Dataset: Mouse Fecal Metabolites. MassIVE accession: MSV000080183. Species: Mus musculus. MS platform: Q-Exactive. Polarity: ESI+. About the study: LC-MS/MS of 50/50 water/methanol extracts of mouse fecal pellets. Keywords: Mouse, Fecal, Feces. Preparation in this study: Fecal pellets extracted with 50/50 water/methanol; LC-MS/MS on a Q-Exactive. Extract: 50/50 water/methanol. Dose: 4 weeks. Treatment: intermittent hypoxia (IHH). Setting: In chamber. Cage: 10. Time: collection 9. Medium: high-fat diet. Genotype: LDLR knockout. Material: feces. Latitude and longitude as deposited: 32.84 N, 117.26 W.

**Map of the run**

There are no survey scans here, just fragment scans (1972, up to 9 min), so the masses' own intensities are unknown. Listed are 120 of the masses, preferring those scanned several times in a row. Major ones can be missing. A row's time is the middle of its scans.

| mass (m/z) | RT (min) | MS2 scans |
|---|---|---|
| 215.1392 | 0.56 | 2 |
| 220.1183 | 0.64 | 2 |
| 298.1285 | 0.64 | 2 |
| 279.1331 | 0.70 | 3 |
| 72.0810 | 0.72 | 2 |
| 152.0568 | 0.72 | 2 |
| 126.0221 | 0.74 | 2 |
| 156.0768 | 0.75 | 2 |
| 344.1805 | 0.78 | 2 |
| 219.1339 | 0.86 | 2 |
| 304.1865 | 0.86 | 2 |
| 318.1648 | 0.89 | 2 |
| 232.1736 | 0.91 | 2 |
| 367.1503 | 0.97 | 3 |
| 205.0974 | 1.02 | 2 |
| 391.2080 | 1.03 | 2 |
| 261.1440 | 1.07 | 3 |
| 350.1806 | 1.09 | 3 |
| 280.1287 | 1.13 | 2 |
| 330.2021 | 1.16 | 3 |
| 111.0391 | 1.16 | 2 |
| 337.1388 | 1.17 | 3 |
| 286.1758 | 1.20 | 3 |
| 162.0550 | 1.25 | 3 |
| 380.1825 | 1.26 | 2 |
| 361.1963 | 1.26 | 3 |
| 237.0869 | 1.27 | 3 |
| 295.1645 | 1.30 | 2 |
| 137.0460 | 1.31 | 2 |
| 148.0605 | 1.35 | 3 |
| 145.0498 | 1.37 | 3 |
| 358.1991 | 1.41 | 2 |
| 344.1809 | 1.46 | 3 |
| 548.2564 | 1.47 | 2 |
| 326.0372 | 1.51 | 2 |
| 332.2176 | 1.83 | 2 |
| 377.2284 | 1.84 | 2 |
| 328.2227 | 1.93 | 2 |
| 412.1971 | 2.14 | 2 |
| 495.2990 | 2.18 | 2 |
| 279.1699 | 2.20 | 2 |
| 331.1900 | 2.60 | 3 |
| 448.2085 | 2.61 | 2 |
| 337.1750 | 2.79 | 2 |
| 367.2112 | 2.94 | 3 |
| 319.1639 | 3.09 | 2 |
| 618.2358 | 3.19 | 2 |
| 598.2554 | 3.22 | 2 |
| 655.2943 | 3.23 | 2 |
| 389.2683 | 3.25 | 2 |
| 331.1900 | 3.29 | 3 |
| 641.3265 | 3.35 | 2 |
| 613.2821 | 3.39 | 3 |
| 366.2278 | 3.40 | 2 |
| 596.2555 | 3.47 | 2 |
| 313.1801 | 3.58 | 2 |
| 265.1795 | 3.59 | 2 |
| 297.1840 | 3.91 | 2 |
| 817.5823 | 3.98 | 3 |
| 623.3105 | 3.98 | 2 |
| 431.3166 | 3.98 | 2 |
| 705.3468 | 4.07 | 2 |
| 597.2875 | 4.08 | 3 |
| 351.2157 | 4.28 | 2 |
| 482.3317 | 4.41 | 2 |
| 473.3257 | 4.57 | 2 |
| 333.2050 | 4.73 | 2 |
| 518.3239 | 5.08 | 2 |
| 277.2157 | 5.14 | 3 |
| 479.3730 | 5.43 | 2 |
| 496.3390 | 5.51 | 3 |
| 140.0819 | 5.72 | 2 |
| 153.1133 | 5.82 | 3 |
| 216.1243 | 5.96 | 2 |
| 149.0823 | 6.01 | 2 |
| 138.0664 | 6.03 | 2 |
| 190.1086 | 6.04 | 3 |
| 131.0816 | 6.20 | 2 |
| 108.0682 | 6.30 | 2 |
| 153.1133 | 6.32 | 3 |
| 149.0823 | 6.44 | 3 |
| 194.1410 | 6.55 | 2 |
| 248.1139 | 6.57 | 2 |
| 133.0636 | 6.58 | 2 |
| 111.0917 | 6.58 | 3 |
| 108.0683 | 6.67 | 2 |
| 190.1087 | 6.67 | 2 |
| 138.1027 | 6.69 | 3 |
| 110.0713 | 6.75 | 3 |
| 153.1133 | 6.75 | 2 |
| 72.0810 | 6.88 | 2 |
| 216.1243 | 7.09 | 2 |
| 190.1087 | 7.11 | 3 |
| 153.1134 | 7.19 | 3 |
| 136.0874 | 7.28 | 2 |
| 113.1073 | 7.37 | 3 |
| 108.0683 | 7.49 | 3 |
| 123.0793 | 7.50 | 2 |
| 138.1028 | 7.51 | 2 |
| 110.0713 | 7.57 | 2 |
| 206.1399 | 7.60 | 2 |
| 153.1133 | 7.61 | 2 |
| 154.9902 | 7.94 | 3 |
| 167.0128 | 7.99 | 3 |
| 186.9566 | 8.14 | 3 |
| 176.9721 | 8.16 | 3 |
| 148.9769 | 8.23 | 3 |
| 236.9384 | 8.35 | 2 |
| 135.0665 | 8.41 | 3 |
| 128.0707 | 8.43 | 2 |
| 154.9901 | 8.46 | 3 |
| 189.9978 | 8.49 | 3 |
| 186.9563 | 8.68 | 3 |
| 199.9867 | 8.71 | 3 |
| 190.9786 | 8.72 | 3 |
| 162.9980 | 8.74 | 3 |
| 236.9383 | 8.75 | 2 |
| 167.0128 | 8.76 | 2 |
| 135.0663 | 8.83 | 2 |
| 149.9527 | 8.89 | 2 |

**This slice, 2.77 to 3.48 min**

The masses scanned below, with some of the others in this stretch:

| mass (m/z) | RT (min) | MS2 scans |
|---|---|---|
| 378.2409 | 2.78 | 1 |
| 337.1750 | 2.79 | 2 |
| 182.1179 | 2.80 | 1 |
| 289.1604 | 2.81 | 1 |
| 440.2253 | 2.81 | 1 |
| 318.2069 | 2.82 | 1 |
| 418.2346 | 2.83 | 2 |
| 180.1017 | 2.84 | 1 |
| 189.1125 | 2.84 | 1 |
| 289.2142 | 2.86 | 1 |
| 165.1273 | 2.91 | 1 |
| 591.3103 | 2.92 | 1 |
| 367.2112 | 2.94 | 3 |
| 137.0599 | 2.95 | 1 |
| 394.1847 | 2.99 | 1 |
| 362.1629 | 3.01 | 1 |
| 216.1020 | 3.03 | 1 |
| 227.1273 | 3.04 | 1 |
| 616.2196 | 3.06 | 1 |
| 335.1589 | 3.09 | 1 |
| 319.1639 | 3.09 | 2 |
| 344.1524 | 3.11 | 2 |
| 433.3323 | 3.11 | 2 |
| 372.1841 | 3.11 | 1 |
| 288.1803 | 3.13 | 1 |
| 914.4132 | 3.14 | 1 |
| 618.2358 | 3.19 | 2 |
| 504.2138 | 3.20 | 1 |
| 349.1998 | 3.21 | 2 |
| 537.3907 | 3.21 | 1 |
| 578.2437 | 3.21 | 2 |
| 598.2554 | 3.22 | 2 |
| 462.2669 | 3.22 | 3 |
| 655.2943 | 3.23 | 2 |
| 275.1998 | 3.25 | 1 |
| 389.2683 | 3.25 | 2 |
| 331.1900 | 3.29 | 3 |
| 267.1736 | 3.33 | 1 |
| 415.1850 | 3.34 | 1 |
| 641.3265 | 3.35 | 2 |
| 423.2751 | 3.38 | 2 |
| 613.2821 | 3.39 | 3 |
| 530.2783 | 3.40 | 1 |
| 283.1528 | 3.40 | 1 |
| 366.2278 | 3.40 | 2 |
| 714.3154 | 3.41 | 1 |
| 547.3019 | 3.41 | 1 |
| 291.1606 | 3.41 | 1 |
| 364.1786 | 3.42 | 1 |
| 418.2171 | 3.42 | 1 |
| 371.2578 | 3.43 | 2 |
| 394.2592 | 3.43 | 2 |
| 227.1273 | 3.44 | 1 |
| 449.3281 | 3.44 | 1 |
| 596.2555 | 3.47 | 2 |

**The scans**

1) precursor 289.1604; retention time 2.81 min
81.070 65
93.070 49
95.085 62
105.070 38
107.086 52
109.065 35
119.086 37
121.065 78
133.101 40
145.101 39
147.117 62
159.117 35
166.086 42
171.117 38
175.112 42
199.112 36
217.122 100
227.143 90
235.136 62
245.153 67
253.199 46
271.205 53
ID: By mass alone: 171.117 C13H15+, 159.117 C12H15+, 147.117 C11H15+, 145.101 C11H13+, 133.101 C10H13+, 119.086 C9H11+, 107.086 C8H11+, 105.070 C8H9+, 95.085 C7H11+, 93.070 C7H9+, 81.070 C6H9+.

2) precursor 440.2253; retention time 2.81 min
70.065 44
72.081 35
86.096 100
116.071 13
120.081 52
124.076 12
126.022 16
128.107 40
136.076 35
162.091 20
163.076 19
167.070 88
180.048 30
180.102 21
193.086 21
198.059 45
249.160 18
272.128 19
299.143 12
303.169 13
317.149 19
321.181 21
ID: Composition C22H34NO8+; not identified further. (p = 1.00).
Assigned peaks: 193.086 C11H13O3+; 180.102 C10H14NO2+; 167.070 C9H11O3+; 163.076 C10H11O2+; 162.091 C10H12NO+

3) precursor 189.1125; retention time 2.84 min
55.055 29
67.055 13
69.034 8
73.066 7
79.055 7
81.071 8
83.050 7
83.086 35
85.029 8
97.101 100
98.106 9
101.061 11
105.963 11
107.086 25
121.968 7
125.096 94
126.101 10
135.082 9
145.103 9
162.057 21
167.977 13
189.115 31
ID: C9H17O4+; most likely C9H16O4 as [M+H]+. No structure assigned. (p = 0.95). Class: Fatty Acyls.
Ranked candidates for C9H16O4 [M+H]+: Azelaic acid, O=C(O)CCCCCCCC(=O)O 0.50; 3-ethylheptanedioic acid, CCC(CCCC(=O)O)CC(=O)O 0.03; 3,4-dimethylheptanedioic acid, CC(CCC(=O)O)C(C)CC(=O)O 0.03; other 0.44
Assigned peaks: 125.096 C8H13O+; 107.086 C8H11+; 101.061 C5H9O2+; 97.101 C7H13+; 85.029 C4H5O2+; 83.086 C6H11+; 83.050 C5H7O+; 81.071 C6H9+; 79.055 C6H7+; 73.066 C4H9O+; 69.034 C4H5O+; 67.055 C5H7+; 55.055 C4H7+

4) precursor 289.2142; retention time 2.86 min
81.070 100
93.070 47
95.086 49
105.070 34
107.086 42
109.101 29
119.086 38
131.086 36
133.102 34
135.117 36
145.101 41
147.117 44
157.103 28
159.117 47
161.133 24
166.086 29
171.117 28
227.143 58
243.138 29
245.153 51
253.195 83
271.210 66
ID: Composition C19H29O2+; not identified further. (p = 1.00).
Ranked candidates: Dehydroepiandrosterone, CC12CCC3C(CC=C4CC(O)CCC43C)C1CCC2=O as [M+H]+ 0.43; CC12CCC3C(CCC4=CCC(O)CC43C)C1CCC2=O as [M+H]+ 0.11; beta-AET, CC12CCC(O)CC1=CC(O)C1C2CCC2(C)C(O)CCC12 as [M+H-H2O]+ 0.06; other 0.40
Assigned peaks: 253.195 C19H25+; 245.153 C16H21O2+; 227.143 C16H19O+; 171.117 C13H15+; 161.133 C12H17+; 159.117 C12H15+; 147.117 C11H15+; 145.101 C11H13+; 135.117 C10H15+; 133.102 C10H13+; 131.086 C10H11+; 119.086 C9H11+; 109.101 C8H13+; 107.086 C8H11+; 105.070 C8H9+; 95.086 C7H11+; 93.070 C7H9+; 81.070 C6H9+

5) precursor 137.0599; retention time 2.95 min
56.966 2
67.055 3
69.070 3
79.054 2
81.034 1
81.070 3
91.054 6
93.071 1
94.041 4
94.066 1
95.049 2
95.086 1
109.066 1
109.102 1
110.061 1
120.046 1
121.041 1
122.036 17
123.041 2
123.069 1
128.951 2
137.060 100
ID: Composition C8H9O2+; not identified further. (p = 0.98).
Assigned peaks: 137.060 precursor; 109.066 C7H9O+; 95.049 C6H7O+; 93.071 C7H9+; 91.054 C7H7+; 81.070 C6H9+; 81.034 C5H5O+; 79.054 C6H7+; 67.055 C5H7+

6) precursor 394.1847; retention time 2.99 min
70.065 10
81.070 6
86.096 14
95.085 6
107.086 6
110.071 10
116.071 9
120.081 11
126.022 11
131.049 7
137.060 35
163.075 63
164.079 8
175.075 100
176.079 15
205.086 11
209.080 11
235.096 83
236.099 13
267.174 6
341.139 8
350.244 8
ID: C20H28NO7+; most likely C20H24O7 as [M+NH4]+. No structure assigned. (p = 0.99).
Assigned peaks: 341.139 C20H21O5+; 267.174 C19H23O+; 235.096 C13H15O4+; 209.080 C11H13O4+; 205.086 C12H13O3+; 175.075 C11H11O2+; 163.075 C10H11O2+; 137.060 C8H9O2+; 131.049 C9H7O+; 107.086 C8H11+; 95.085 C7H11+; 81.070 C6H9+

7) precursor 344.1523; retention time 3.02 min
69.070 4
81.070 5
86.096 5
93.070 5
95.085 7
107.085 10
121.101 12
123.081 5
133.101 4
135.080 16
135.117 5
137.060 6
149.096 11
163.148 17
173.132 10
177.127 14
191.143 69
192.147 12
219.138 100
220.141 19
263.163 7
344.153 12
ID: Composition C16H26NO5S+; not identified further. (p = 0.92).
Assigned peaks: 344.153 precursor; 263.163 C16H23O3+; 219.138 C14H19O2+; 191.143 C13H19O+; 177.127 C12H17O+; 173.132 C13H17+; 163.148 C12H19+; 149.096 C10H13O+; 137.060 C8H9O2+; 135.117 C10H15+; 135.080 C9H11O+; 133.101 C10H13+; 123.081 C8H11O+; 121.101 C9H13+; 107.085 C8H11+; 95.085 C7H11+; 93.070 C7H9+; 86.096 C5H12N+; 81.070 C6H9+; 69.070 C5H9+

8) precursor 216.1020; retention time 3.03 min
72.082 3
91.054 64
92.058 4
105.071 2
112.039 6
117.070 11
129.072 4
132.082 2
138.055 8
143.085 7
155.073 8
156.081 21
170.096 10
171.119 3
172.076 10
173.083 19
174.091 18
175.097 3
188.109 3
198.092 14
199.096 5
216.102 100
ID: Composition C13H14NO2+; not identified further. (p = 0.99).
Assigned peaks: 216.102 precursor; 198.092 C13H12NO+; 174.091 C11H12NO+; 172.076 C11H10NO+; 170.096 C12H12N+; 156.081 C11H10N+; 143.085 C11H11+; 138.055 C7H8NO2+; 117.070 C9H9+; 112.039 C5H6NO2+; 91.054 C7H7+

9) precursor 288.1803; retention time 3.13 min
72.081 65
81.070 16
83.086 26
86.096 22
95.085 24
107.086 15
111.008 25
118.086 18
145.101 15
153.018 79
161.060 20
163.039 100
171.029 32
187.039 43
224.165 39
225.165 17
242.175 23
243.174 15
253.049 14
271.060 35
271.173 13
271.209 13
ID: Best ion formula, uncertain: C14H26NO5+. (p = 0.62).
Assigned peaks: 242.175 C13H24NO3+; 224.165 C13H22NO2+; 153.018 C7H5O4+; 145.101 C11H13+; 118.086 C5H12NO2+; 111.008 C5H3O3+; 107.086 C8H11+; 95.085 C7H11+; 86.096 C5H12N+; 83.086 C6H11+; 81.070 C6H9+; 72.081 C4H10N+

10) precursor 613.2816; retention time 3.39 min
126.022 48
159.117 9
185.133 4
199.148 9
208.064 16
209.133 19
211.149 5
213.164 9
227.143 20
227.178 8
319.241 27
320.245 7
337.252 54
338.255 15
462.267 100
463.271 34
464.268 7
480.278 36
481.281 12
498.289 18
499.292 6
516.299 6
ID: [M+NH4]+ of C26H45NO10S2; a weak lead is 3-Sulfocholyltaurine, CC(CCC(=O)NCCS(=O)(=O)O)C1CCC2C3C(O)CC4CC(OS(=O)(=O)O)CCC4(C)C3CC(O)C12C or something close to it. (p = 0.52).
Ranked candidates for C26H45NO10S2 [M+NH4]+: 3-Sulfocholyltaurine, CC(CCC(=O)NCCS(=O)(=O)O)C1CCC2C3C(O)CC4CC(OS(=O)(=O)O)CCC4(C)C3CC(O)C12C 0.28; CC(CCC(=O)NCCS(=O)(=O)O)C1CCC2C3C(OS(=O)(=O)O)CC4CC(O)CCC4(C)C3CC(O)C12C 0.14; CC(CCC(=O)NCCS(=O)(=O)O)C1CCC2C3C(O)CC4CC(O)CCC4(C)C3CC(OS(=O)(=O)O)C12C (in silico) 0.03; other 0.55
Assigned peaks: 516.299 C26H46NO7S+; 498.289 C23H48NO6S2+; 464.268 C22H42NO7S+; 227.178 C17H23+; 227.143 C16H19O+; 213.164 C16H21+; 211.149 C16H19+; 208.064 C7H14NO4S+; 199.148 C15H19+; 185.133 C14H17+; 159.117 C12H15+; 126.022 C2H8NO3S+

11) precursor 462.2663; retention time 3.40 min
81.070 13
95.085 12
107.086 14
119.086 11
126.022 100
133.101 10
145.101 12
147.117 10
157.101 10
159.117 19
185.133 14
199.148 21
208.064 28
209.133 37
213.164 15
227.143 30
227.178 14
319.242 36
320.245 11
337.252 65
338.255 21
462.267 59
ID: Best ion formula, uncertain: C26H40NO4S+. (p = 0.64).
Assigned peaks: 462.267 precursor; 337.252 C24H33O+; 319.242 C24H31+; 227.178 C17H23+; 227.143 C16H19O+; 213.164 C16H21+; 209.133 C16H17+; 208.064 C7H14NO4S+; 199.148 C15H19+; 185.133 C14H17+; 159.117 C12H15+; 157.101 C12H13+; 147.117 C11H15+; 145.101 C11H13+; 133.101 C10H13+; 126.022 C2H8NO3S+; 119.086 C9H11+; 107.086 C8H11+; 95.085 C7H11+; 81.070 C6H9+

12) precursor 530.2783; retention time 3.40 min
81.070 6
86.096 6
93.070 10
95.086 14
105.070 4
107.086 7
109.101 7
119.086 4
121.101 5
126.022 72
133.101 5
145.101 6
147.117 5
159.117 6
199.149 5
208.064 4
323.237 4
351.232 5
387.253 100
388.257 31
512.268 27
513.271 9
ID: Best ion formula, uncertain: C26H44NO8S+. (p = 0.88).
Assigned peaks: 512.268 C26H42NO7S+; 387.253 C24H35O4+; 351.232 C24H31O2+; 323.237 C23H31O+; 208.064 C7H14NO4S+; 199.149 C15H19+; 159.117 C12H15+; 147.117 C11H15+; 145.101 C11H13+; 133.101 C10H13+; 126.022 C2H8NO3S+; 121.101 C9H13+; 119.086 C9H11+; 109.101 C8H13+; 107.086 C8H11+; 105.070 C8H9+; 95.086 C7H11+; 93.070 C7H9+; 86.096 C5H12N+; 81.070 C6H9+

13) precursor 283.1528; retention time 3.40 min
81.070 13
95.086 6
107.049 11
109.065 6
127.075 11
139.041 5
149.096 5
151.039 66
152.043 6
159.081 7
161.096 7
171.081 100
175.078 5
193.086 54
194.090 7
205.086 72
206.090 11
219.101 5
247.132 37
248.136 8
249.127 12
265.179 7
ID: C15H23O5+; most likely C15H22O5 as [M+H]+. No structure assigned. (p = 0.82).
Assigned peaks: 247.132 C15H19O3+; 219.101 C13H15O3+; 205.086 C12H13O3+; 193.086 C11H13O3+; 171.081 C12H11O+; 161.096 C11H13O+; 151.039 C8H7O3+; 149.096 C10H13O+; 127.075 C7H11O2+; 109.065 C7H9O+; 107.049 C7H7O+; 95.086 C7H11+; 81.070 C6H9+

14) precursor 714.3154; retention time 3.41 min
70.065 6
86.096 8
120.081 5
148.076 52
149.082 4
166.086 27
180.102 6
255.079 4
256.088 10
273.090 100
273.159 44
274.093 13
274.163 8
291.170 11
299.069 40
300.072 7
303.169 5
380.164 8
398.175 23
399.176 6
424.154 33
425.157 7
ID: By mass alone: 86.096 C5H12N+, 70.065 C4H8N+.

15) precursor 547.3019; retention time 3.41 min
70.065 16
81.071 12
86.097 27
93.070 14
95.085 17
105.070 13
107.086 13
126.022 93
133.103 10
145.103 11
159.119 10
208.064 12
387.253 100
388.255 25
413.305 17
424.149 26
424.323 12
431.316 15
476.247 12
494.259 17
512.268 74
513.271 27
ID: By mass alone: 107.086 C8H11+, 105.070 C8H9+, 95.085 C7H11+, 93.070 C7H9+, 86.097 C5H12N+, 81.071 C6H9+, 70.065 C4H8N+.

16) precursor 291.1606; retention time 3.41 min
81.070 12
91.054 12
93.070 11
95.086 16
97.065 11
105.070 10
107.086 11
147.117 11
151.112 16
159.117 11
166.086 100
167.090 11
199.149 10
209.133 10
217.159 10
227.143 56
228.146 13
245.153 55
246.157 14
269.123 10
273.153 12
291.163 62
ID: Mass differences fit C2H2O3 to 217.159. By mass alone: 159.117 C12H15+, 147.117 C11H15+, 107.086 C8H11+, 105.070 C8H9+, 95.086 C7H11+, 93.070 C7H9+, 91.054 C7H7+, 81.070 C6H9+.

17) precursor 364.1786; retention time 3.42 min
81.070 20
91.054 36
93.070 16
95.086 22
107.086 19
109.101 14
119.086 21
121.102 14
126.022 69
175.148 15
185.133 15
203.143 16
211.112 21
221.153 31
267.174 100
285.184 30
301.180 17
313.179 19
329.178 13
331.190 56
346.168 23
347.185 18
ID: Mass differences fit H2O to 346.168. By mass alone: 121.102 C9H13+, 119.086 C9H11+, 109.101 C8H13+, 107.086 C8H11+, 95.086 C7H11+, 93.070 C7H9+, 91.054 C7H7+, 81.070 C6H9+.

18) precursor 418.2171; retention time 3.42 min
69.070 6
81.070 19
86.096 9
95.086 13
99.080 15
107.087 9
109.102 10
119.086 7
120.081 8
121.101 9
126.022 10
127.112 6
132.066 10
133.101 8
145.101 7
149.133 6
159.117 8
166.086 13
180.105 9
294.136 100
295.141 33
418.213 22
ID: By mass alone: 159.117 C12H15+, 149.133 C11H17+, 145.101 C11H13+, 133.101 C10H13+, 132.066 C5H10NO3+, 121.101 C9H13+, 120.081 C8H10N+, 119.086 C9H11+, 109.102 C8H13+, 107.087 C8H11+, 95.086 C7H11+, 86.096 C5H12N+, 81.070 C6H9+, 69.070 C5H9+. Candidate ion formulas, none certain: C18H32N3O8+ 0.11.

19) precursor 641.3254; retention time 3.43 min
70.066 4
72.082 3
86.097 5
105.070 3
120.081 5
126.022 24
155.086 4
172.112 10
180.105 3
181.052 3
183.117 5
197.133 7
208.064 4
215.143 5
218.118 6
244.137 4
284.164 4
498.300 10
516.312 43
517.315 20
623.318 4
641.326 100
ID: By mass alone: 172.112 C12H14N+, 155.086 C12H11+, 120.081 C8H10N+, 105.070 C8H9+, 86.097 C5H12N+, 72.082 C4H10N+, 70.066 C4H8N+. Candidate ion formulas, none certain: C31H49N2O12+ 0.09.

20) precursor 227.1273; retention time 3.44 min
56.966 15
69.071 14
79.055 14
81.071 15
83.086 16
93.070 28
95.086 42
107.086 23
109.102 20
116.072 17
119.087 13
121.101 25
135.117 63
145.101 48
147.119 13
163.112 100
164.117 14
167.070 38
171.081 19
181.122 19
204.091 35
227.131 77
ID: Mass differences fit CH2O2 to 181.122, CH2O2 + H2O to 163.112, C5H8O4 to 95.086. By mass alone: 135.117 C10H15+, 121.101 C9H13+, 109.102 C8H13+, 107.086 C8H11+, 95.086 C7H11+, 93.070 C7H9+, 83.086 C6H11+, 81.071 C6H9+, 79.055 C6H7+, 69.071 C5H9+.

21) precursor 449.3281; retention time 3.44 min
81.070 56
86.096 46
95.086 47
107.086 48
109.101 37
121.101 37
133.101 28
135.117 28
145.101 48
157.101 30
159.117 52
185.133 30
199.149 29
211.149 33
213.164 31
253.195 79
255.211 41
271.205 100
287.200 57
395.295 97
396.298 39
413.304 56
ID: Mass differences fit 3 H2O to 395.295. By mass alone: 159.117 C12H15+, 157.101 C12H13+, 145.101 C11H13+, 135.117 C10H15+, 133.101 C10H13+, 121.101 C9H13+, 109.101 C8H13+, 107.086 C8H11+, 95.086 C7H11+, 86.096 C5H12N+, 81.070 C6H9+. Candidate ion formulas, none certain: C28H41N4O+ 0.23.

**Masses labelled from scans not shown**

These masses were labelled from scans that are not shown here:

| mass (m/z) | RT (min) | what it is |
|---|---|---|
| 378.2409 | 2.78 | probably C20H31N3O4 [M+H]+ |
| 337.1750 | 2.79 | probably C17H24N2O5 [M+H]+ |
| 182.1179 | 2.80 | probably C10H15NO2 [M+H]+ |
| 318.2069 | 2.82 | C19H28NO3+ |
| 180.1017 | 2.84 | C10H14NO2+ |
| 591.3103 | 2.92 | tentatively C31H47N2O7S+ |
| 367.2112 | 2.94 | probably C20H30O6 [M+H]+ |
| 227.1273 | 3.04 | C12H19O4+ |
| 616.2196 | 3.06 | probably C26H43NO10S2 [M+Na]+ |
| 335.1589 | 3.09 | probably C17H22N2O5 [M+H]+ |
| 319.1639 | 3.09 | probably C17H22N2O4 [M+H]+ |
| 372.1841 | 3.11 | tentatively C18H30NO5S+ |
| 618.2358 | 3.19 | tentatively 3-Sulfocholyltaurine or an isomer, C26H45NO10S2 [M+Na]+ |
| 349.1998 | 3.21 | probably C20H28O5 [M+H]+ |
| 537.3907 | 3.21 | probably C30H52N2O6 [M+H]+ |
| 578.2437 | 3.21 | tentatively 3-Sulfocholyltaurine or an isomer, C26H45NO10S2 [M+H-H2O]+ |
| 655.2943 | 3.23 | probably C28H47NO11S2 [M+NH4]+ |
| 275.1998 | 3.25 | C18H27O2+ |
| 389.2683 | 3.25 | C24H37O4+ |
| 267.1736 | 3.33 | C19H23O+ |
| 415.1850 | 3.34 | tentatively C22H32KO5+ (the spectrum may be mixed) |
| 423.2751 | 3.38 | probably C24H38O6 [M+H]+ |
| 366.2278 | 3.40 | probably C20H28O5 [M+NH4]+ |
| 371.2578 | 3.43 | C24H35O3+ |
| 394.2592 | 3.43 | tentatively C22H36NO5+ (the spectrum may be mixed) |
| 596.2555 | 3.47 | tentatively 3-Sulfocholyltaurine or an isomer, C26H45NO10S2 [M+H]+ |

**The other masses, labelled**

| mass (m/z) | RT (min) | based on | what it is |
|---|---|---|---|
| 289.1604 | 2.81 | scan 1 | unassigned |
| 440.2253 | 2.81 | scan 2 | C22H34NO8+ |
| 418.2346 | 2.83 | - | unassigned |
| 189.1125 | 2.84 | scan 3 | probably C9H16O4 [M+H]+ |
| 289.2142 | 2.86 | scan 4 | C19H29O2+ |
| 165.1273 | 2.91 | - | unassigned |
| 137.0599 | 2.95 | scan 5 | C8H9O2+ |
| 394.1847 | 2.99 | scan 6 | probably C20H24O7 [M+NH4]+ |
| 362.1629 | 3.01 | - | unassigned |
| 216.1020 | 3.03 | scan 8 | C13H14NO2+ |
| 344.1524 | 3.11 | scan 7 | C16H26NO5S+ |
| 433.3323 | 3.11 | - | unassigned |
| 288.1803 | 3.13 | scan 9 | tentatively C14H26NO5+ |
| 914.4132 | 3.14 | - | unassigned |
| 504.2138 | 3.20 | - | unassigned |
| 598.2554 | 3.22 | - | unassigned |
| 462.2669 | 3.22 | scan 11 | tentatively C26H40NO4S+ |
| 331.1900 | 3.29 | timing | probably [M+H-H2O]+ of the molecule that gives 349.1998 (C20H28O5) |
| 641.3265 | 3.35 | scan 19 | unassigned |
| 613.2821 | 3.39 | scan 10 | tentatively 3-Sulfocholyltaurine or an isomer, C26H45NO10S2 [M+NH4]+ |
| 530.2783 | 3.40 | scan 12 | tentatively C26H44NO8S+ |
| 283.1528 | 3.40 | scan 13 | probably C15H22O5 [M+H]+ |
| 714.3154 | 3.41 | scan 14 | unassigned |
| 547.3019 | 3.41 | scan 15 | unassigned |
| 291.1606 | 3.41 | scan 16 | unassigned |
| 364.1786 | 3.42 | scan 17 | unassigned |
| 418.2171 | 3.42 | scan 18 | unassigned |
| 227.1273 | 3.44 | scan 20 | unassigned |
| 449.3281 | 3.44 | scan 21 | unassigned |

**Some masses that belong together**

- At 3.21 min, 2 masses probably come from one molecule, C20H28O5: 349.1998 [M+H]+ and 331.1900 [M+H-H2O]+.